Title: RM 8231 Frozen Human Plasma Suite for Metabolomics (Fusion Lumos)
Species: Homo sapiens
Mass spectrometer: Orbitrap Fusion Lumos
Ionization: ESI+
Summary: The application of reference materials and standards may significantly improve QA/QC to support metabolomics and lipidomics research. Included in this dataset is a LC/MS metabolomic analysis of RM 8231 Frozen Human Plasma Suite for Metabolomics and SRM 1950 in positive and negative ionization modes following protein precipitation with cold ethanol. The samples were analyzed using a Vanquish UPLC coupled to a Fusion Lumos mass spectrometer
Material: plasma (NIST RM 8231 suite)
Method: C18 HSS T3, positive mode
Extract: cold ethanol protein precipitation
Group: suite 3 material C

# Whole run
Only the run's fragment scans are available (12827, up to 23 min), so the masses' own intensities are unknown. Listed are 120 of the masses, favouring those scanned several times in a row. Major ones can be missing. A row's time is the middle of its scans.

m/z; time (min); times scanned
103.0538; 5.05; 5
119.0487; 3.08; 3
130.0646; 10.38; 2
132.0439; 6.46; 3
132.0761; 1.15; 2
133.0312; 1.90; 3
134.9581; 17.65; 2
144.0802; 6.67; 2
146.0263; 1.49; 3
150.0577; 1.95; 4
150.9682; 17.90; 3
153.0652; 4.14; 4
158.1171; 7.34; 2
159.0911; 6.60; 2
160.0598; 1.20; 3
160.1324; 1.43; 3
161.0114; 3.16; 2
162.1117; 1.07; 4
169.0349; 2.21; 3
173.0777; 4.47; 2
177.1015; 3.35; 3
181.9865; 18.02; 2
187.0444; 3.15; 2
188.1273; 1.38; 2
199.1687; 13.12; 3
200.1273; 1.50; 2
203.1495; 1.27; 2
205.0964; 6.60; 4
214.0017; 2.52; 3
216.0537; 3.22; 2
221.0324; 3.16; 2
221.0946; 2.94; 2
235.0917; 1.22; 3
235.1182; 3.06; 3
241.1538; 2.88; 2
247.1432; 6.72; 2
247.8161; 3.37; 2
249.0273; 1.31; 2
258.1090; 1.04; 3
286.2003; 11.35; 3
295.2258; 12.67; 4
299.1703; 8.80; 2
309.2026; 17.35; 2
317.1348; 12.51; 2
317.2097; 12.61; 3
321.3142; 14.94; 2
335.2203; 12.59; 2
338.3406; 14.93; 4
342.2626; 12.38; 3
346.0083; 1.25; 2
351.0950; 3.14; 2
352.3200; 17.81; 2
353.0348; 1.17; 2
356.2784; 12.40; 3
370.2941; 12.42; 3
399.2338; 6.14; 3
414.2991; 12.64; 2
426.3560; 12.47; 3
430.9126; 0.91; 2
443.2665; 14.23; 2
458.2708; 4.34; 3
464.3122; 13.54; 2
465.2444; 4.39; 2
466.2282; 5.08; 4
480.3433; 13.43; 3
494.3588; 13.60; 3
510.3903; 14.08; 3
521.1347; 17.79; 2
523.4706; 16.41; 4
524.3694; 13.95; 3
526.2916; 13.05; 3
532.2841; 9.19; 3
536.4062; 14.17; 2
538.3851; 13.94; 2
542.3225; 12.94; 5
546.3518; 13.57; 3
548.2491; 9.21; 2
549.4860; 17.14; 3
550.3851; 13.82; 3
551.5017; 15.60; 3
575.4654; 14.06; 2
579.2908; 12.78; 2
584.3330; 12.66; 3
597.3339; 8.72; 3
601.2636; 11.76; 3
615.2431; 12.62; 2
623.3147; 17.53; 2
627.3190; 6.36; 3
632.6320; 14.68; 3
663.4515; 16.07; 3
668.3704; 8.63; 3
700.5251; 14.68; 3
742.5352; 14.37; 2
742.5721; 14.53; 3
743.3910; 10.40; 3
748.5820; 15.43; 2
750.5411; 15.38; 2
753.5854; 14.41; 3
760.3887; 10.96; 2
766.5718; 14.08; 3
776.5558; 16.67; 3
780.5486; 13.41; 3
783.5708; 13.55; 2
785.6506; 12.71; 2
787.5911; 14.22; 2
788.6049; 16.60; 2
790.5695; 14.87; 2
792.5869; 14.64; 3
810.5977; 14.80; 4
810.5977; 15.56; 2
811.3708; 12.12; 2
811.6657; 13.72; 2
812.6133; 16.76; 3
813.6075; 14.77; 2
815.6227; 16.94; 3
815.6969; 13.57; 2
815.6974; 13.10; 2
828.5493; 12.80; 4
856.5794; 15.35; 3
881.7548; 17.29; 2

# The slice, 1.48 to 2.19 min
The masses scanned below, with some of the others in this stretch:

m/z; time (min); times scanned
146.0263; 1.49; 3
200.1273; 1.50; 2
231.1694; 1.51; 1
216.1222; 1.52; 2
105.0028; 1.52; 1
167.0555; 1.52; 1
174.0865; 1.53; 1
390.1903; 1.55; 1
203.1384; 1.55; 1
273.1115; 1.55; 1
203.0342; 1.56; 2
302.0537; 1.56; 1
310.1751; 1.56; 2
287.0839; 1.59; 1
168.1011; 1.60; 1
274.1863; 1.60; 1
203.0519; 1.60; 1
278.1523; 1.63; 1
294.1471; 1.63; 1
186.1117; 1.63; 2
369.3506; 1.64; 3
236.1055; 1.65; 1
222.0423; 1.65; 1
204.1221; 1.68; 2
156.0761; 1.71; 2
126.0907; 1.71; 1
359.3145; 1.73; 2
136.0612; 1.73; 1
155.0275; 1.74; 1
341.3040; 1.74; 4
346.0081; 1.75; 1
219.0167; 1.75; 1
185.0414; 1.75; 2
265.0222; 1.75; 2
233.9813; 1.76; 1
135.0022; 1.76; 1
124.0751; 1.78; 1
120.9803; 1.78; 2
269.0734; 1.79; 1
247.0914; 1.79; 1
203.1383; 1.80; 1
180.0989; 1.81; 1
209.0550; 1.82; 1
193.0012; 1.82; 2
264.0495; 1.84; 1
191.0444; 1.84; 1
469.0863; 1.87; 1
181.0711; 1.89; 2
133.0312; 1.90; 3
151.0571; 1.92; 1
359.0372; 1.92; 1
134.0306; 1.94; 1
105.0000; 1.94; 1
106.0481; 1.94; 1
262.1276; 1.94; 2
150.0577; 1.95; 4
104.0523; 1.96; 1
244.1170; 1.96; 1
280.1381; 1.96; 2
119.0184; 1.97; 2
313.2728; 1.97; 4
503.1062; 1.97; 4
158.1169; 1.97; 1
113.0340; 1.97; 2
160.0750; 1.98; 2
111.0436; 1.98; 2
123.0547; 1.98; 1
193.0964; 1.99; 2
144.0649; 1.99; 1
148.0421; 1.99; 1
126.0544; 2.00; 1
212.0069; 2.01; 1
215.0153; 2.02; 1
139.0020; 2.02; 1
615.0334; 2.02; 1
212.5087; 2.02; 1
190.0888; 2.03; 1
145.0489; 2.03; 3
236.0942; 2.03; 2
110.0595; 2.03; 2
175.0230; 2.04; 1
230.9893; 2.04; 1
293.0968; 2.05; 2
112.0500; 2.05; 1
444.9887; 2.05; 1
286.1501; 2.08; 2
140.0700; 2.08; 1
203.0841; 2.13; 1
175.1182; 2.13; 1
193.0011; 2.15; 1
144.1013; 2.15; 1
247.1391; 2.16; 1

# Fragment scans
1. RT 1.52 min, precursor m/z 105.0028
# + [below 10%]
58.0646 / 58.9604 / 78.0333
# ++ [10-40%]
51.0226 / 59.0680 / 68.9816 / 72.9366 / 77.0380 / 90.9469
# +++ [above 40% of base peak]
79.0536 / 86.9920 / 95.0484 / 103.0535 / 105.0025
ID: Neutral losses: H2O to 86.9920, 2 H2O to 68.9816.

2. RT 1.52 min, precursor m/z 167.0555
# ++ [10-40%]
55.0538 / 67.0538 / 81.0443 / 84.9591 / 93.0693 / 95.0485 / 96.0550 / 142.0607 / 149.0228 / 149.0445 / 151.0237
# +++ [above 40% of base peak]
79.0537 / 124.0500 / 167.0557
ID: Ion C6H7N4O2+, likely [M+H]+ of C6H6N4O2; structure open.

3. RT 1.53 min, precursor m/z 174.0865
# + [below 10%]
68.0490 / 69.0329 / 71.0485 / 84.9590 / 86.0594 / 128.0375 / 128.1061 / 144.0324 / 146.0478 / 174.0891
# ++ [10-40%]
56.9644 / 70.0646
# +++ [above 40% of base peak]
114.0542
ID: Best ion formula, uncertain: C6H12N3O3+.
Fragment ions: m/z 68.0490 C4H6N+; m/z 70.0646 C4H8N+; m/z 114.0542 C5H8NO2+ (loss of CH4N2O)
Chance of each structure for C6H11N3O3 [M+H]+: 0.33 2-oxoarginine, N=C(N)NCCCC(=O)C(=O)O; 0.67 something else

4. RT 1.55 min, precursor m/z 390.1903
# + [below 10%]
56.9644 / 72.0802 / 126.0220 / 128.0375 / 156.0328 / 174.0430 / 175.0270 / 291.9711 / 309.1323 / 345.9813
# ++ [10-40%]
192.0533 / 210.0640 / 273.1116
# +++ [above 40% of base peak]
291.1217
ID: Best ion formula, uncertain: C21H28NO6+. A better scan would help confirm this.

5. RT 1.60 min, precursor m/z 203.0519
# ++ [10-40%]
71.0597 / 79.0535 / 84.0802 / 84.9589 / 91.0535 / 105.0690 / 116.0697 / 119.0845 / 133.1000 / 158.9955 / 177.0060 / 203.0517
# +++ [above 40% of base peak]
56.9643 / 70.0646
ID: Fragments with one fitting formula: 105.0690 C8H9+, 91.0535 C7H7+, 79.0535 C6H7+, 71.0597 C3H7N2+. Commonly read as 91.0535 (benzyl or tropylium), though other structures fit.

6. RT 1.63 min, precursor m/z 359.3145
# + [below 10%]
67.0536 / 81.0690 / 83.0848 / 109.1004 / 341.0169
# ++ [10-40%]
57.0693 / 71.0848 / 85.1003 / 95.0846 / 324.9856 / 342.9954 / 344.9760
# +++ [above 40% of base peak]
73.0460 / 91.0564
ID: Ion formula C21H43O4+; adduct and structure open. Much of the strong signal is not assigned to this ion.

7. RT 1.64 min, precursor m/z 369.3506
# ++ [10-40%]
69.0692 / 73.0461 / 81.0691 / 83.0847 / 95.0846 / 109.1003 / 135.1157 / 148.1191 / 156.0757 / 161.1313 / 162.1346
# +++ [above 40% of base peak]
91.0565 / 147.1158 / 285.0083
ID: Ion formula C27H45+; adduct and structure open. Likely class: Steroids and steroid derivatives. A better scan would help confirm this.
Fragment ions: m/z 69.0692 C5H9+; m/z 81.0691 C6H9+; m/z 83.0847 C6H11+; m/z 95.0846 C7H11+; m/z 109.1003 C8H13+; m/z 135.1157 C10H15+; m/z 147.1158 C11H15+; m/z 161.1313 C12H17+
Chance of each structure: 0.16 Cholestan-3-One, CC(C)CCCC(C)C1CCC2C3CCC4CC(=O)CCC4(C)C3CCC12C as [M+H-H2O]+; 0.06 5-beta-cholestan-3-beta,6-beta-diol, CC(C)CCCC(C)C1CCC2C3CC(O)C4CC(O)CCC4(C)C3CCC12C as [M+H-2H2O]+; 0.06 5beta-cholestane-3alpha,7alpha-diol, CC(C)CCCC(C)C1CCC2C3C(O)CC4CC(O)CCC4(C)C3CCC12C as [M+H-2H2O]+; 0.05 5alpha-Hydroxycholesterol, CC(C)CCCC(C)C1CCC2C3CCC4(O)CC(O)CCC4(C)C3CCC12C as [M+H-2H2O]+; 0.05 CC(C)CCCC(C)C1CCC2C3CCC4CC(O)CC(O)C4(C)C3CCC12C as [M+H-2H2O]+; 0.62 something else

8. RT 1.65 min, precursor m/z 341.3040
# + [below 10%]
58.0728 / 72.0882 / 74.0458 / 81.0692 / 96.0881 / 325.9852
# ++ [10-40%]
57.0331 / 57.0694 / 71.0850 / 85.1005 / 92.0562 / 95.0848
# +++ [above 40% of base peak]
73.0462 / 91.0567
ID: Ion formula C21H41O3+; adduct and structure open. A better scan would help confirm this. Much of the strong signal is not assigned to this ion.

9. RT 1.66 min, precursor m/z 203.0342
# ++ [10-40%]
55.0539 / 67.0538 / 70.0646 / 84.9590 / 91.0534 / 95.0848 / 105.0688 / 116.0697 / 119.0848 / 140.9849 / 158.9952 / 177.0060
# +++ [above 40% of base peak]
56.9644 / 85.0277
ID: Fragments with one fitting formula: 70.0646 C4H8N+. Commonly read as 70.0646 (proline immonium), though other structures fit.

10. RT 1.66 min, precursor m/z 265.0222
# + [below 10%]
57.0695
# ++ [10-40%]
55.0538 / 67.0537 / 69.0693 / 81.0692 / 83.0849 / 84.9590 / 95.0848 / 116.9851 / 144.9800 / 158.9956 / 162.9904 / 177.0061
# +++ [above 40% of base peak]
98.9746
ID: Probably not a sample metabolite as such: calcium adduct ion, CaC7H13O8+. A better scan would help confirm this.

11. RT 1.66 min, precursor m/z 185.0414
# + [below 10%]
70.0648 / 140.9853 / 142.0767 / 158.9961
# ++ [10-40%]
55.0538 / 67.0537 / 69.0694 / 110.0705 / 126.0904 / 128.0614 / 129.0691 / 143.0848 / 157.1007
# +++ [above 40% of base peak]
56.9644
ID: Best ion formula, uncertain: C6H10NaO5+. Much of the strong signal is not assigned to this ion.

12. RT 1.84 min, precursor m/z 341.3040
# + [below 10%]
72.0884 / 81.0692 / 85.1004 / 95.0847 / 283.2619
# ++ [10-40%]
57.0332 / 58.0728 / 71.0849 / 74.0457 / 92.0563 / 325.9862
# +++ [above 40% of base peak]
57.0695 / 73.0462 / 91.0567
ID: Ion formula C21H41O3+; adduct and structure open. A better scan would help confirm this. Much of the strong signal is not assigned to this ion.

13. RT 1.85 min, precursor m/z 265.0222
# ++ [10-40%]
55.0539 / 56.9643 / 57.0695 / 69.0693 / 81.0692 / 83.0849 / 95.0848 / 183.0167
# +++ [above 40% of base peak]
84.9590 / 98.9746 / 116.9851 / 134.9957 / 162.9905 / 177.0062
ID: Probably not a sample metabolite as such: calcium adduct ion, CaC7H13O8+. A better scan would help confirm this.

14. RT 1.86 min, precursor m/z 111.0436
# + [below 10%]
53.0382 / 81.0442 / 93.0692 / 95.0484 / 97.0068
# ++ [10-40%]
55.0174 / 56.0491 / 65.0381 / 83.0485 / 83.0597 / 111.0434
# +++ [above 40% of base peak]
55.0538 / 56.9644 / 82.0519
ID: Ion C6H7O2+, likely [M+H]+ of C6H6O2; structure open. Much of the strong signal is not assigned to this ion.

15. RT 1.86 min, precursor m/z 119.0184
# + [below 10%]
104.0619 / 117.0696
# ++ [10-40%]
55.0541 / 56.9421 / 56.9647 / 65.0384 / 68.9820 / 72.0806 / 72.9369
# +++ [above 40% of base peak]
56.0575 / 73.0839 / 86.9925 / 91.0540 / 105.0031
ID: Probably not a sample metabolite as such: magnesium adduct ion, MgC2H7O4+.

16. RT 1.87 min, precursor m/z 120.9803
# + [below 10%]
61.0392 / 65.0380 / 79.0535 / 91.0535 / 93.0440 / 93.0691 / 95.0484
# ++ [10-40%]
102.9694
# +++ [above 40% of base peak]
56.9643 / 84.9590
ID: Probably not a sample metabolite as such: calcium adduct ion, CaCH5O4+.

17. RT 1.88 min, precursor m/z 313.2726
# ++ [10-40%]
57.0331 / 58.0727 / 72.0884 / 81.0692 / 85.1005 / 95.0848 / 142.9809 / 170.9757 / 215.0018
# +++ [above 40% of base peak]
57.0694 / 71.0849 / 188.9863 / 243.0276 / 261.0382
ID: Ion formula C19H37O3+; adduct and structure open. Much of the strong signal is not assigned to this ion.

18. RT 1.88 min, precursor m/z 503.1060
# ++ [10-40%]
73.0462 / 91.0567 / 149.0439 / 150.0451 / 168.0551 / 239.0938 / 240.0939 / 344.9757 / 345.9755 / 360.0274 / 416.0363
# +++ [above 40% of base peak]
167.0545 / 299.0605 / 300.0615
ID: Likely siloxane background ion.

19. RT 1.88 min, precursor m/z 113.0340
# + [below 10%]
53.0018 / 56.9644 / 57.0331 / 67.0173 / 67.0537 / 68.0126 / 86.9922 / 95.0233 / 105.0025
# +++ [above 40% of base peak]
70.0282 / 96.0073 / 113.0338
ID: Tentatively Uracil, O=c1cc[nH]c(=O)[nH]1 (C4H4N2O2, [M+H]+). Likely class: Diazines.
Fragment ions: m/z 68.0126 C3H2NO+ (loss of CH3NO); m/z 70.0282 C3H4NO+ (loss of HNCO); m/z 95.0233 C4H3N2O+ (loss of H2O); m/z 96.0073 C4H2NO2+ (loss of NH3); m/z 113.0338 precursor
Chance of each structure for C4H4N2O2 [M+H]+: 0.61 Uracil, O=c1cc[nH]c(=O)[nH]1; 0.39 something else

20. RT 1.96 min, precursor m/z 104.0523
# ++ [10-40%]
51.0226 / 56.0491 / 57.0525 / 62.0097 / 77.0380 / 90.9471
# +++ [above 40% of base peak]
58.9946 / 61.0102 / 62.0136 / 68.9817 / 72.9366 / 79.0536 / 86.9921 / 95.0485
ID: Best ion formula, uncertain: C4H10NS+. This spectrum alone may not be enough to confirm it. Much of the strong signal is not assigned to this ion.

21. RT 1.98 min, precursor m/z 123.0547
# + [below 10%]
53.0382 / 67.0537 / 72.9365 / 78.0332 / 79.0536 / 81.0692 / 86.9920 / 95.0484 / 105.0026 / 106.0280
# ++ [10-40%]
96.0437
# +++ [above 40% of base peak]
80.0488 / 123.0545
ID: [M+H]+ of Nicotinamide (C6H6N2O); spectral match. NC(=O)c1cccnc1 Alternative with the same formula: Isonicotinamide (NC(=O)c1ccncc1). Belongs to Organoheterocyclic compounds > Pyridines and derivatives.
Fragment ions: m/z 53.0382 C4H5+ (loss of C2H2N2O); m/z 78.0332 C5H4N+ (loss of CH3NO); m/z 80.0488 C5H6N+ (loss of HNCO); m/z 96.0437 C5H6NO+ (loss of HCN); m/z 106.0280 C6H4NO+ (loss of NH3); m/z 123.0545 precursor

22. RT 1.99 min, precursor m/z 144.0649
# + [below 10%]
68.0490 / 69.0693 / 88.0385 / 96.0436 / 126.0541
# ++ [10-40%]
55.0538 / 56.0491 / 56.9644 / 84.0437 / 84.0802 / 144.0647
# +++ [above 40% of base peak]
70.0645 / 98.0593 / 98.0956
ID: Ion formula C6H10NO3+; adduct and structure open.
Fragment ions: m/z 55.0538 C4H7+ (loss of C2H3NO3); m/z 56.0491 C3H6N+ (loss of C3H4O3); m/z 68.0490 C4H6N+ (loss of C2H4O3); m/z 69.0693 C5H9+ (loss of CHNO3); m/z 70.0645 C4H8N+ (loss of C2H2O3); m/z 84.0437 C4H6NO+ (loss of C2H4O2); m/z 88.0385 C3H6NO2+ (loss of C3H4O); m/z 96.0436 C5H6NO+ (loss of CH4O2); m/z 98.0593 C5H8NO+ (loss of CH2O2); m/z 126.0541 C6H8NO2+ (loss of H2O); m/z 144.0647 precursor

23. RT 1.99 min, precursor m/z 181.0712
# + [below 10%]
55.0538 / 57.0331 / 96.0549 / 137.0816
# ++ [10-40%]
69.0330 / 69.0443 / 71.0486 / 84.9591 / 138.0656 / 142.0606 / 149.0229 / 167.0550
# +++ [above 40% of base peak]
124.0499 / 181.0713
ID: Ion C7H9N4O2+, likely [M+H]+ of C7H8N4O2; structure open. Likely class: Imidazopyrimidines.
Fragment ions: m/z 55.0538 C4H7+; m/z 57.0331 C3H5O+; m/z 69.0330 C4H5O+; m/z 69.0443 C3H5N2+; m/z 71.0486 C4H7O+; m/z 96.0549 C4H6N3+ (loss of C3H3NO2); m/z 124.0499 C5H6N3O+ (loss of C2H3NO); m/z 137.0816 C6H9N4+ (loss of CO2); m/z 138.0656 C6H8N3O+ (loss of HNCO); m/z 142.0606 C5H8N3O2+ (loss of C2HN); m/z 167.0550 C6H7N4O2+ (loss of CH2); m/z 181.0713 precursor

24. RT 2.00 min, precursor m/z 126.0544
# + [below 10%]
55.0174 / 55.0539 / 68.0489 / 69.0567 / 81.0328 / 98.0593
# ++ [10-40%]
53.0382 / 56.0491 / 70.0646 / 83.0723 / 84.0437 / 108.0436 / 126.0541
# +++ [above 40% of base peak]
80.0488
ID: Ion C6H8NO2+, likely [M+H]+ of C6H7NO2; structure open.
Fragment ions: m/z 53.0382 C4H5+ (loss of C2H3NO2); m/z 55.0174 C3H3O+ (loss of C3H5NO); m/z 55.0539 C4H7+ (loss of C2HNO2); m/z 56.0491 C3H6N+ (loss of C3H2O2); m/z 68.0489 C4H6N+ (loss of C2H2O2); m/z 70.0646 C4H8N+ (loss of C2O2); m/z 80.0488 C5H6N+ (loss of CH2O2); m/z 81.0328 C5H5O+ (loss of CH3NO); m/z 84.0437 C4H6NO+ (loss of C2H2O); m/z 98.0593 C5H8NO+ (loss of CO); m/z 108.0436 C6H6NO+ (loss of H2O); m/z 126.0541 precursor
Chance of each structure for C6H7NO2 [M+H]+: 0.12 4-Aminocatechol, Nc1ccc(O)c(O)c1; 0.04 4-iminocyclohexa-1,5-diene-1,3-diol, N=C1C=CC(O)=CC1O; 0.03 3-aminobenzene-1,2-diol, Nc1cccc(O)c1O; 0.81 something else

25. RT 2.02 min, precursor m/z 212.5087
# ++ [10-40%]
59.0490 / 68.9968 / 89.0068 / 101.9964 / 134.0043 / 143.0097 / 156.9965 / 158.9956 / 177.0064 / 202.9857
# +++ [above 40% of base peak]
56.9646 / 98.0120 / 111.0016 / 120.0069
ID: Unassigned.

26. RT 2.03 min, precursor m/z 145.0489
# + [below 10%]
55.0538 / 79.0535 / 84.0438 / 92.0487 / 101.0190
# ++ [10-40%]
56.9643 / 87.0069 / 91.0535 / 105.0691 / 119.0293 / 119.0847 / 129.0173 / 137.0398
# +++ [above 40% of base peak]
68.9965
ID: Best ion formula, uncertain: C6H9O4+.
Fragment ions: m/z 55.0538 C4H7+ (loss of C2H2O4); m/z 68.9965 C3HO2+ (loss of C3H8O2); m/z 87.0069 C3H3O3+ (loss of C3H6O); m/z 129.0173 C5H5O4+ (loss of CH4)

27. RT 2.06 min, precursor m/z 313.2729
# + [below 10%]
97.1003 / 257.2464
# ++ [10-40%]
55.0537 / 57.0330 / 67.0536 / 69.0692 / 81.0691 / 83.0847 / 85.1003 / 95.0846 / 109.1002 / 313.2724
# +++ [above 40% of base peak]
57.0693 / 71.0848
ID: Ion formula C19H37O3+; adduct and structure open. Likely class: Glycerolipids.
Fragment ions: m/z 55.0537 C4H7+; m/z 57.0330 C3H5O+; m/z 57.0693 C4H9+; m/z 67.0536 C5H7+; m/z 69.0692 C5H9+; m/z 71.0848 C5H11+; m/z 81.0691 C6H9+; m/z 83.0847 C6H11+; m/z 85.1003 C6H13+; m/z 95.0846 C7H11+; m/z 97.1003 C7H13+; m/z 109.1002 C8H13+; m/z 257.2464 C16H33O2+ (loss of C3H4O); m/z 313.2724 precursor

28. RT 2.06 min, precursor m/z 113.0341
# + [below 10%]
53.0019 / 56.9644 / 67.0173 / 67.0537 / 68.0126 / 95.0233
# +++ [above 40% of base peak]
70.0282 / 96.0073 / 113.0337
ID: Ion C4H5N2O2+, likely [M+H]+ of C4H4N2O2; structure open. Likely class: Diazines.
Fragment ions: m/z 68.0126 C3H2NO+ (loss of CH3NO); m/z 70.0282 C3H4NO+ (loss of HNCO); m/z 95.0233 C4H3N2O+ (loss of H2O); m/z 96.0073 C4H2NO2+ (loss of NH3); m/z 113.0337 precursor
Chance of each structure for C4H4N2O2 [M+H]+: 0.41 Uracil, O=c1cc[nH]c(=O)[nH]1; 0.59 something else

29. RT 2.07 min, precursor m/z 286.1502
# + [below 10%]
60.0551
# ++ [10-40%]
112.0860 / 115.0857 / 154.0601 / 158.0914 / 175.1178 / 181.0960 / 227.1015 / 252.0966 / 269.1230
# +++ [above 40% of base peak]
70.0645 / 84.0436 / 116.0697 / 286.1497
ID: Ion C11H20N5O4+, likely [M+H]+ of C11H19N5O4; structure open. Likely class: Carboxylic acids and derivatives.
Fragment ions: m/z 70.0645 C4H8N+; m/z 84.0436 C4H6NO+; m/z 112.0860 C5H10N3+; m/z 115.0857 C5H11N2O+; m/z 116.0697 C5H10NO2+; m/z 154.0601 C6H8N3O2+; m/z 158.0914 C6H12N3O2+; m/z 175.1178 C6H15N4O2+; m/z 181.0960 C9H13N2O2+; m/z 227.1015 C10H15N2O4+ (loss of CH5N3); m/z 269.1230 C11H17N4O4+ (loss of NH3); m/z 286.1497 precursor
Chance of each structure for C11H19N5O4 [M+H]+: 0.17 NC(N)=NCCCC(NC(=O)C1CCC(=O)N1)C(=O)O; 0.83 something else

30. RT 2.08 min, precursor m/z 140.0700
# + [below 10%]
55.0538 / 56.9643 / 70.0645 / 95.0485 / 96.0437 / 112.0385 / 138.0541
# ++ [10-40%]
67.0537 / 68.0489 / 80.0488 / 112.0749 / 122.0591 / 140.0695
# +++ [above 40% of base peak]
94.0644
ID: Ion formula C7H10NO2+; adduct and structure open.
Fragment ions: m/z 55.0538 C4H7+ (loss of C3H3NO2); m/z 67.0537 C5H7+ (loss of C2H3NO2); m/z 68.0489 C4H6N+ (loss of C3H4O2); m/z 70.0645 C4H8N+ (loss of C3H2O2); m/z 80.0488 C5H6N+ (loss of C2H4O2); m/z 94.0644 C6H8N+ (loss of CH2O2); m/z 95.0485 C6H7O+ (loss of CH3NO); m/z 96.0437 C5H6NO+ (loss of C2H4O); m/z 112.0385 C5H6NO2+ (loss of C2H4); m/z 112.0749 C6H10NO+ (loss of CO); m/z 122.0591 C7H8NO+ (loss of H2O); m/z 140.0695 precursor
Chance of each structure: 0.07 deferiprone, Cc1c(O)c(=O)ccn1C as [M+H]+; 0.06 5-(hydroxymethyl)-1-methylpyrrole-2-carbaldehyde, Cn1c(C=O)ccc1CO as [M+H]+; 0.03 1,4-dimethylpyridin-1-ium-2,3-diol, Cc1cc[n+](C)c(O)c1O as [M+H]+; 0.84 something else

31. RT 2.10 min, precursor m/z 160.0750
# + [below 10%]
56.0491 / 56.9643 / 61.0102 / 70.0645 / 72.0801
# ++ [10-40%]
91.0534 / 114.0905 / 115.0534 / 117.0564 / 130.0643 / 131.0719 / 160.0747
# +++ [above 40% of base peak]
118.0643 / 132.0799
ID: Ion C10H10NO+, likely [M+H]+ of C10H9NO; structure open. Likely class: Indoles and derivatives.
Fragment ions: m/z 56.0491 C3H6N+; m/z 91.0534 C7H7+ (loss of C3H3NO); m/z 115.0534 C9H7+ (loss of CH3NO); m/z 117.0564 C8H7N+•; m/z 118.0643 C8H8N+ (loss of C2H2O); m/z 130.0643 C9H8N+ (loss of CH2O); m/z 131.0719 C9H9N+•; m/z 132.0799 C9H10N+ (loss of CO); m/z 160.0747 precursor
Chance of each structure for C10H9NO [M+H]+: 0.37 Indole-3-acetaldehyde, O=CCc1c[nH]c2ccccc12; 0.63 something else

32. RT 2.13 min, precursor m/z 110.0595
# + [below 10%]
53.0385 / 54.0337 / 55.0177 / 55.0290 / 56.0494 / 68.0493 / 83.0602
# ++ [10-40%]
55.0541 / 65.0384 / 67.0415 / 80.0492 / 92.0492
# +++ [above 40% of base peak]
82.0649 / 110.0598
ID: Ion formula C6H8NO+; adduct and structure open.
Fragment ions: m/z 53.0385 C4H5+ (loss of C2H3NO); m/z 54.0337 C3H4N+ (loss of C3H4O); m/z 55.0177 C3H3O+ (loss of C3H5N); m/z 55.0541 C4H7+ (loss of C2HNO); m/z 56.0494 C3H6N+ (loss of C3H2O); m/z 65.0384 C5H5+ (loss of CH3NO); m/z 68.0493 C4H6N+ (loss of C2H2O); m/z 80.0492 C5H6N+ (loss of CH2O); m/z 82.0649 C5H8N+ (loss of CO); m/z 92.0492 C6H6N+ (loss of H2O); m/z 110.0598 precursor

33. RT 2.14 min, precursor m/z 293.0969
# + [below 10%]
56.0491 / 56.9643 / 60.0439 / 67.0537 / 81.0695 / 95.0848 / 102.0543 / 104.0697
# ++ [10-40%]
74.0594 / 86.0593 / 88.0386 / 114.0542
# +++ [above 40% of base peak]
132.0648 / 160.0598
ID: EDTA, C10H16N2O8, [M+H]+, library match (level 2). SMILES C(C(=O)O)N(CCN(CC(=O)O)CC(=O)O)CC(=O)O. Class: Organic acids and derivatives / Carboxylic acids and derivatives.
Fragment ions: m/z 56.0491 C3H6N+; m/z 60.0439 C2H6NO+; m/z 74.0594 C3H8NO+; m/z 86.0593 C4H8NO+; m/z 88.0386 C3H6NO2+; m/z 102.0543 C4H8NO2+; m/z 104.0697 C4H10NO2+; m/z 114.0542 C5H8NO2+; m/z 132.0648 C5H10NO3+; m/z 160.0598 C6H10NO4+

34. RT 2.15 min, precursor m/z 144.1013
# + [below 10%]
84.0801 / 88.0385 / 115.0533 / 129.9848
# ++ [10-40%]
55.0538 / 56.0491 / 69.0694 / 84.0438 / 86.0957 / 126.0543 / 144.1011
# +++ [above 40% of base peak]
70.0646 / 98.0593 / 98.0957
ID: Ion formula C7H14NO2+; adduct and structure open.
Fragment ions: m/z 55.0538 C4H7+ (loss of C3H7NO2); m/z 56.0491 C3H6N+ (loss of C4H8O2); m/z 69.0694 C5H9+ (loss of C2H5NO2); m/z 70.0646 C4H8N+ (loss of C3H6O2); m/z 84.0438 C4H6NO+ (loss of C3H8O); m/z 84.0801 C5H10N+ (loss of C2H4O2); m/z 86.0957 C5H12N+ (loss of C2H2O2); m/z 88.0385 C3H6NO2+ (loss of C4H8); m/z 98.0593 C5H8NO+ (loss of C2H6O); m/z 98.0957 C6H12N+ (loss of CH2O2); m/z 144.1011 precursor

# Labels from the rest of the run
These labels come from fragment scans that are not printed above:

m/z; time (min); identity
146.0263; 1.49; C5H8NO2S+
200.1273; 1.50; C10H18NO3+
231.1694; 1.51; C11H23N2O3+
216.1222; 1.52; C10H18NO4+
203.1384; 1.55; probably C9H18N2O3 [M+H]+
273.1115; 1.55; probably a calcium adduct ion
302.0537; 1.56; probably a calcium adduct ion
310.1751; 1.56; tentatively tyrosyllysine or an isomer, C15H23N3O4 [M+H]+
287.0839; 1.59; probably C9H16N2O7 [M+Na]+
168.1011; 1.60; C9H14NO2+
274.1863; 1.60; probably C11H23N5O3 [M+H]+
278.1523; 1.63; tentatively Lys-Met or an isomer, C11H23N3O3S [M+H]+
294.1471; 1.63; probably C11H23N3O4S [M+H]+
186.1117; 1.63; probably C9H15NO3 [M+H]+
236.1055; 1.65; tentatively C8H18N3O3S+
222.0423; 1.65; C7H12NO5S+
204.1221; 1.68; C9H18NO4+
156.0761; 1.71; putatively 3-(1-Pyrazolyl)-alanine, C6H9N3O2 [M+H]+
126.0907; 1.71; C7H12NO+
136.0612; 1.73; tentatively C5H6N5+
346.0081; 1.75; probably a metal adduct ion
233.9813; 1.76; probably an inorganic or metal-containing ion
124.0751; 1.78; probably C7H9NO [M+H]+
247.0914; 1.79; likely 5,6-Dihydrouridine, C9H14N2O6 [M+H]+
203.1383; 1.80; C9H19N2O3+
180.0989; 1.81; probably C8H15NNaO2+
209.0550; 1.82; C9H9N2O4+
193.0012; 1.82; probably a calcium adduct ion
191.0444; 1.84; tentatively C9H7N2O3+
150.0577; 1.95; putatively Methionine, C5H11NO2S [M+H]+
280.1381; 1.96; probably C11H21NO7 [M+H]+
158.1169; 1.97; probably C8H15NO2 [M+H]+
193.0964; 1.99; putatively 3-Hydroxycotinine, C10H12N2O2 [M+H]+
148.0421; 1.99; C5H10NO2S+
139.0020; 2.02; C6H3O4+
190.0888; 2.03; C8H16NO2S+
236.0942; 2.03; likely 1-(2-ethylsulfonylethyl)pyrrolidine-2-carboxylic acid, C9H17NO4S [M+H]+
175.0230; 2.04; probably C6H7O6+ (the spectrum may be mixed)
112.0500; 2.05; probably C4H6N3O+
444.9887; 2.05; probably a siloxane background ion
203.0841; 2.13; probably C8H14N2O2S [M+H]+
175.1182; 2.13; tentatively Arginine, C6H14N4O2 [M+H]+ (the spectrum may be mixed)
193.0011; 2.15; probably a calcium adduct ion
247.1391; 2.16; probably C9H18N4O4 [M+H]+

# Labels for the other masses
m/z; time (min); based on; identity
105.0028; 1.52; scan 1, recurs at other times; unassigned (perhaps background, or a peak's tail)
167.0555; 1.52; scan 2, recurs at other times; probably C6H6N4O2 [M+H]+ (perhaps background, or a peak's tail)
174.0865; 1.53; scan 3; tentatively C6H12N3O3+
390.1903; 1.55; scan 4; tentatively C21H28NO6+
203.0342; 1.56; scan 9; unassigned
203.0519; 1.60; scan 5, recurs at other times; unassigned (perhaps background, or a peak's tail)
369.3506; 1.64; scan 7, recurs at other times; probably C27H45+ (perhaps background, or a peak's tail)
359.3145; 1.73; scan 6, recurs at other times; probably C21H43O4+ (the spectrum may be mixed) (perhaps background, or a peak's tail)
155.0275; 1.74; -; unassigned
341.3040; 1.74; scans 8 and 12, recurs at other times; probably C21H41O3+ (the spectrum may be mixed) (perhaps background, or a peak's tail)
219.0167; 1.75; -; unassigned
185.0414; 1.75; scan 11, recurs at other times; tentatively C6H10NaO5+ (the spectrum may be mixed) (perhaps background, or a peak's tail)
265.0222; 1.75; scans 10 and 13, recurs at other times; probably a calcium adduct ion (perhaps background, or a peak's tail)
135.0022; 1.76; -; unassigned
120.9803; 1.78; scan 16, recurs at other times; probably a calcium adduct ion (perhaps background, or a peak's tail)
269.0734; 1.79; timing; probably [M+Na]+ of the molecule that gives 247.0914 (likely 5,6-Dihydrouridine)
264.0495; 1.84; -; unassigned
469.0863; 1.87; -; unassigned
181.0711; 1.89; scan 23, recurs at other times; probably C7H8N4O2 [M+H]+ (perhaps background, or a peak's tail)
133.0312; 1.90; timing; probably [M+H-NH3]+ of the molecule that gives 150.0577 (putatively Methionine)
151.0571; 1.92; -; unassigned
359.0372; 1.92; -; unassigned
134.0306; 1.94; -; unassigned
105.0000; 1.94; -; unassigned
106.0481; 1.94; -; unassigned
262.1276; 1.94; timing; probably [M+H-H2O]+ of the molecule that gives 280.1381 (C11H21NO7)
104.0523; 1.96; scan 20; tentatively C4H10NS+ (the spectrum may be mixed)
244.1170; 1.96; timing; probably [M+H-2H2O]+ of the molecule that gives 280.1381 (C11H21NO7)
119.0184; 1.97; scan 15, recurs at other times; probably a magnesium adduct ion (perhaps background, or a peak's tail)
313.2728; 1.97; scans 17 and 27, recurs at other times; probably C19H37O3+ (the spectrum may be mixed) (perhaps background, or a peak's tail)
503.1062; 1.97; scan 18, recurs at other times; probably a siloxane background ion (perhaps background, or a peak's tail)
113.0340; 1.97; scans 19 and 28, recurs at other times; tentatively Uracil, C4H4N2O2 [M+H]+ (perhaps background, or a peak's tail)
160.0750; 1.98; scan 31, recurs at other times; probably C10H9NO [M+H]+ (perhaps background, or a peak's tail)
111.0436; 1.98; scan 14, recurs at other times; probably C6H6O2 [M+H]+ (the spectrum may be mixed) (perhaps background, or a peak's tail)
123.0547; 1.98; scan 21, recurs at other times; putatively Nicotinamide or an isomer, C6H6N2O [M+H]+ (perhaps background, or a peak's tail)
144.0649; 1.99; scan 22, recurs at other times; C6H10NO3+ (perhaps background, or a peak's tail)
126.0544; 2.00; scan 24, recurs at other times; probably C6H7NO2 [M+H]+ (perhaps background, or a peak's tail)
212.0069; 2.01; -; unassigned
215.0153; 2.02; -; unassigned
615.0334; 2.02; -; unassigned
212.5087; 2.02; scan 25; unassigned
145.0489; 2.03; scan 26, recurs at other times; tentatively C6H9O4+ (perhaps background, or a peak's tail)
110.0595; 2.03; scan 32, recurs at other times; C6H8NO+ (perhaps background, or a peak's tail)
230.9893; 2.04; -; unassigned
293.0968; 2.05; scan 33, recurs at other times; putatively EDTA, C10H16N2O8 [M+H]+, usually a lab contaminant (perhaps background, or a peak's tail)
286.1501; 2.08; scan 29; probably C11H19N5O4 [M+H]+
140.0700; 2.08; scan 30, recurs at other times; C7H10NO2+ (perhaps background, or a peak's tail)
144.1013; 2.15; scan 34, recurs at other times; C7H14NO2+ (perhaps background, or a peak's tail)

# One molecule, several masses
- At 1.79 min, 2 masses probably come from one molecule, likely 5,6-Dihydrouridine (C9H14N2O6): 247.0914 [M+H]+ and 269.0734 [M+Na]+.
- At 1.95 min, 2 masses probably come from one molecule, putatively Methionine (C5H11NO2S): 150.0577 [M+H]+ and 133.0312 [M+H-NH3]+.
- At 1.96 min, 3 masses probably come from one molecule, C11H21NO7: 280.1381 [M+H]+, 262.1276 [M+H-H2O]+ and 244.1170 [M+H-2H2O]+.